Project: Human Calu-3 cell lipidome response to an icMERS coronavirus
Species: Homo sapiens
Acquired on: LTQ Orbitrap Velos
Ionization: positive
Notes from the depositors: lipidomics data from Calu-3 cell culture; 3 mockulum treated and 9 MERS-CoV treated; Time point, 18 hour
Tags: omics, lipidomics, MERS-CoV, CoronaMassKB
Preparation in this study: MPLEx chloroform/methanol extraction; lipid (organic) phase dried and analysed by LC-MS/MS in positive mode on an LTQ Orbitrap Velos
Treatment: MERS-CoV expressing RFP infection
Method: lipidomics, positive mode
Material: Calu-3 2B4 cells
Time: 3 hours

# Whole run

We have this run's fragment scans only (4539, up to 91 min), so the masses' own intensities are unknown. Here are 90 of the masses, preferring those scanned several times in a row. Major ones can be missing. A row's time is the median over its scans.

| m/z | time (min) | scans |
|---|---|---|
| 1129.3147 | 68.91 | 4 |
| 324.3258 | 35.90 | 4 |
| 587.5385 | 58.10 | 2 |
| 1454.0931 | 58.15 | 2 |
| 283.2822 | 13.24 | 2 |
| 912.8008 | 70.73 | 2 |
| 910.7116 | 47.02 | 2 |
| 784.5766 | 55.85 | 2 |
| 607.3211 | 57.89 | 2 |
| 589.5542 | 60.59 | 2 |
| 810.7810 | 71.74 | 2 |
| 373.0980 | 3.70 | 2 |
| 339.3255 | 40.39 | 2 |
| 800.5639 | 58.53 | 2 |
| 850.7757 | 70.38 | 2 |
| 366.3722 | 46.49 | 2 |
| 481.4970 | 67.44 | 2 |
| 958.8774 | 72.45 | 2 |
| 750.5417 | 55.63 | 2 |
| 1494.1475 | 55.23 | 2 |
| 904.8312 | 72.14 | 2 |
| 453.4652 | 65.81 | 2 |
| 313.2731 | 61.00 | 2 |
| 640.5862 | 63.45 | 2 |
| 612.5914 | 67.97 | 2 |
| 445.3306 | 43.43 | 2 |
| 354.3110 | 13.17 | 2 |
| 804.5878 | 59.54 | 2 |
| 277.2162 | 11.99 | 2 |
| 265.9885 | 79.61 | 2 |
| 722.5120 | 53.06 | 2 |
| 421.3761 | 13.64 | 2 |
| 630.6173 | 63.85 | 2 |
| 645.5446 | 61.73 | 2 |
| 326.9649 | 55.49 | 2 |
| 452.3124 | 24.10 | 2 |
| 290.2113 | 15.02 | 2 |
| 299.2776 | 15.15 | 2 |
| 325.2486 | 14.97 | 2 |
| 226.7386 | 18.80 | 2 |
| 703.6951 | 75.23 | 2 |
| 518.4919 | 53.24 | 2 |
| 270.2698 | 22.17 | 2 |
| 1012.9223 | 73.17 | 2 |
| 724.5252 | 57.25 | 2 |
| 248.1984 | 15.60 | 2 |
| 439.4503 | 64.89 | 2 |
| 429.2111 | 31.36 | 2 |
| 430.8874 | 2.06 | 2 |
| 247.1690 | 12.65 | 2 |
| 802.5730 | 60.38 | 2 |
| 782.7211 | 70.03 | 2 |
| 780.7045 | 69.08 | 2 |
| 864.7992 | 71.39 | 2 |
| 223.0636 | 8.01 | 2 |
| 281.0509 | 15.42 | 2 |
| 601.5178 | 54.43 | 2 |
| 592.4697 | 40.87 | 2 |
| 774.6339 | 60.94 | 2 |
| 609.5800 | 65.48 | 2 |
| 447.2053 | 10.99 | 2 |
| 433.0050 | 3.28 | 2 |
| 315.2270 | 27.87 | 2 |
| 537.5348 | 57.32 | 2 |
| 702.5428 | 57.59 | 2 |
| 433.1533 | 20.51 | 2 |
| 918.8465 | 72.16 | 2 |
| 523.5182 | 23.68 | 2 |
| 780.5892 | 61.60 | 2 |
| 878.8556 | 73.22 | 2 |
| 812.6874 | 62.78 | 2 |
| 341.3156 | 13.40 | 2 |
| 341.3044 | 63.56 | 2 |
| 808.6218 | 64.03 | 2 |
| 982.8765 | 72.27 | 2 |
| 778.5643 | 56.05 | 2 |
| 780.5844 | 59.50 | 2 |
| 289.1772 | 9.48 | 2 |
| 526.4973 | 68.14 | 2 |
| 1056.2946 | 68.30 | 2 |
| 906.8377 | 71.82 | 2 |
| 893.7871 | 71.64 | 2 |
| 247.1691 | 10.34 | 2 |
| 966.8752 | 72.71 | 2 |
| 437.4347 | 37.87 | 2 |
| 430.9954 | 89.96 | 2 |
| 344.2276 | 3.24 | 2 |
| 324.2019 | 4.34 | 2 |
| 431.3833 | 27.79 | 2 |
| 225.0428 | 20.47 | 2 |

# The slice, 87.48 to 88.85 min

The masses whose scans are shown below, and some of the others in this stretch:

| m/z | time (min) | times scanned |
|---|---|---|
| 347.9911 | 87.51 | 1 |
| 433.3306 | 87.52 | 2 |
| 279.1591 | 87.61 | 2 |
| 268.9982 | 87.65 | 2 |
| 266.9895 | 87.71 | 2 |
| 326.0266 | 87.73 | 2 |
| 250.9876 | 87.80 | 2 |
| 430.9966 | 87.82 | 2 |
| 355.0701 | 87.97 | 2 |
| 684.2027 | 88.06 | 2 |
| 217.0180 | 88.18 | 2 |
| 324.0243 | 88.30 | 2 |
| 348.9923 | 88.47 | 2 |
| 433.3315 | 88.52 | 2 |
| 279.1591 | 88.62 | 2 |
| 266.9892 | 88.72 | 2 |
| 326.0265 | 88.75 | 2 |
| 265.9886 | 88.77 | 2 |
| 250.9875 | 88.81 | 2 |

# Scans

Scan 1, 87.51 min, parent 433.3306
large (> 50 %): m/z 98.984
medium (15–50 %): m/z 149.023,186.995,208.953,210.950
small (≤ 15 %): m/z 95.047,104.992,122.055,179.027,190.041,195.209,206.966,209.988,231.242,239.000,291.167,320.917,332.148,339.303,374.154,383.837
Best ion formula, uncertain: C27H45O4+. A better scan would help confirm this. Some main peaks are unassigned, so the spectrum may be mixed.

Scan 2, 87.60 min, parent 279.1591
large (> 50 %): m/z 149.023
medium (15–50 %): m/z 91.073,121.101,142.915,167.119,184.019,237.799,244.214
C16H23O4+; most likely C16H22O4 as [M+H]+. No structure assigned. (p = 0.82). Likely class: Benzene and substituted derivatives.
Ranked candidates for C16H22O4 [M+H]+: Dibutyl phthalate, CCCCOC(=O)c1ccccc1C(=O)OCCCC, p=31%; not listed, p=69%
Peak formulas, by exact mass: 121.101 C9H13+ (loss of C7H10O4); 149.023 C8H5O3+ (loss of C8H18O)

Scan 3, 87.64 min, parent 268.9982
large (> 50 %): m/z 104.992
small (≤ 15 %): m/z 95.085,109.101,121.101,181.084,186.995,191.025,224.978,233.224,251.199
Probably not a sample metabolite as such: salt cluster ion, C6H9O6Na4+. (p = 0.97)

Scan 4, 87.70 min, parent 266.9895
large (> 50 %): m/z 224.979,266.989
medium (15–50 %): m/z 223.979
Reads as inorganic or metal-containing ion. (p = 0.80)

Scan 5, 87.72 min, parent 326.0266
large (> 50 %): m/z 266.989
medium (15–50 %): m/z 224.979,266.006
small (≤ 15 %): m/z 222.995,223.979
Neutral losses: C2H4O2 to 266.006. Candidate ion formulas, none certain: C14H7F3NO5+ 0.36.

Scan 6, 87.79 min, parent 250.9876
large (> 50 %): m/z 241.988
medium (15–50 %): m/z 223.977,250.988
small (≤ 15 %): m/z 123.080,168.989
Reads as inorganic or metal-containing ion. (p = 0.80)

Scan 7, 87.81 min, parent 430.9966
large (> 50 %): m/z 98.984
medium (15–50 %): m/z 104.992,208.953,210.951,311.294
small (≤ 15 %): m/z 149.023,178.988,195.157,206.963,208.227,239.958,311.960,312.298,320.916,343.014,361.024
Candidate ion formulas, none certain: C13H13N4O7P2S+ 0.12.

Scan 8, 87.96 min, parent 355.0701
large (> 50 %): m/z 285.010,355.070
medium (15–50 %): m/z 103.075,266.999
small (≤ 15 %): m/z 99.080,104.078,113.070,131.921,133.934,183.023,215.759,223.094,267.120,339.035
Reads as siloxane background ion. (p = 0.95)

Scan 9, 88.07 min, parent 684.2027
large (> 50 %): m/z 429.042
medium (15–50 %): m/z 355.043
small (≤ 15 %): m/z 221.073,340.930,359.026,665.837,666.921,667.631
Reads as siloxane background ion. A better scan would help confirm this. (p = 0.93)

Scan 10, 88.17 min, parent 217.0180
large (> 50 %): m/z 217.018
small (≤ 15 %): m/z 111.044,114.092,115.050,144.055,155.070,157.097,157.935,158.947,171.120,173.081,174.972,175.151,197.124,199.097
No annotation.

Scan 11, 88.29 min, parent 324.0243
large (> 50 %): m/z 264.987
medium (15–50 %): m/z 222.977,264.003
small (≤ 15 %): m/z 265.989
Neutral losses: C2H4O2 to 264.003. Candidate ion formulas, none certain: C8H16KNO8P+ 0.51. The first would be C8H16NO8P as [M+K]+. Assuming C8H16KNO8P+: peaks explained: 264.987 C6H11KO7P+, 264.003 C6H12KNO6P+, 222.977 C4H9KO6P+.

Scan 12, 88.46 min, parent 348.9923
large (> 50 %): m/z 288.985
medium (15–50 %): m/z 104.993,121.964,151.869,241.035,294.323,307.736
Reads as inorganic or metal-containing ion. (p = 0.65)

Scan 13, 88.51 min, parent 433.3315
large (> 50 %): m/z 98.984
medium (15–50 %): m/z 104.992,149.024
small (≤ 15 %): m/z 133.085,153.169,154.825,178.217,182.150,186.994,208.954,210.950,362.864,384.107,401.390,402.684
Best ion formula, uncertain: C27H45O4+. A better scan would help confirm this. Some main peaks are unassigned, so the spectrum may be mixed.

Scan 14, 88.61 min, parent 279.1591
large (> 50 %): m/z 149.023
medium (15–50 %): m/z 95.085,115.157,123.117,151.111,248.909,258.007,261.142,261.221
C16H23O4+; most likely C16H22O4 as [M+H]+. No structure assigned.

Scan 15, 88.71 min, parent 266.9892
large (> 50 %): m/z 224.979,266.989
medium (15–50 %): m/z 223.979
Reads as inorganic or metal-containing ion. (p = 0.80)

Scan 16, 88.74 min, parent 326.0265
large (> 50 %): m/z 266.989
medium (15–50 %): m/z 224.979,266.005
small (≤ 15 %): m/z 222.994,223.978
Neutral losses: C2H4O2 to 266.005. Candidate ion formulas, none certain: C14H7F3NO5+ 0.35.

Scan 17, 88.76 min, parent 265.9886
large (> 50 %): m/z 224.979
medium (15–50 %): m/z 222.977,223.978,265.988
Reads as inorganic or metal-containing ion. (p = 0.80)

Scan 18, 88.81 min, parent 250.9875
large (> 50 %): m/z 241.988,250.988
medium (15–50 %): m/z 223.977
Reads as inorganic or metal-containing ion. (p = 0.80)

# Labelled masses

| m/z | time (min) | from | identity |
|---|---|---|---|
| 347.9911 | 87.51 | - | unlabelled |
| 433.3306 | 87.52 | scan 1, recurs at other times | tentatively C27H45O4+ (the spectrum may be mixed) (perhaps background, or a peak's tail) |
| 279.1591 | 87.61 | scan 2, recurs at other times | probably C16H22O4 [M+H]+ (perhaps background, or a peak's tail) |
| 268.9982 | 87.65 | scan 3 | probably a salt cluster ion |
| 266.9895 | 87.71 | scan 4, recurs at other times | probably an inorganic or metal-containing ion (perhaps background, or a peak's tail) |
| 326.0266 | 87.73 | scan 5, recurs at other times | unlabelled (perhaps background, or a peak's tail) |
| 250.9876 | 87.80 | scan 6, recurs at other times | probably an inorganic or metal-containing ion (perhaps background, or a peak's tail) |
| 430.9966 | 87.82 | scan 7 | unlabelled |
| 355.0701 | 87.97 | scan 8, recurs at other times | probably a siloxane background ion (perhaps background, or a peak's tail) |
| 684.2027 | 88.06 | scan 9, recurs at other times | probably a siloxane background ion (perhaps background, or a peak's tail) |
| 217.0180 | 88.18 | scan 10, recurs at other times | unlabelled (perhaps background, or a peak's tail) |
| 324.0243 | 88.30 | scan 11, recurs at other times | unlabelled (perhaps background, or a peak's tail) |
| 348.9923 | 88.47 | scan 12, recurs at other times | probably an inorganic or metal-containing ion (perhaps background, or a peak's tail) |
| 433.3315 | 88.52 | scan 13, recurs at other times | tentatively C27H45O4+ (the spectrum may be mixed) (perhaps background, or a peak's tail) |
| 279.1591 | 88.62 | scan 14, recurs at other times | probably C16H22O4 [M+H]+ (perhaps background, or a peak's tail) |
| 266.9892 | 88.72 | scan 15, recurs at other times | probably an inorganic or metal-containing ion (perhaps background, or a peak's tail) |
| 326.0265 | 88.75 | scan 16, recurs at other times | unlabelled (perhaps background, or a peak's tail) |
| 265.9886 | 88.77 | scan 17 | probably an inorganic or metal-containing ion |
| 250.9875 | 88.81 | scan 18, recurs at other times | probably an inorganic or metal-containing ion (perhaps background, or a peak's tail) |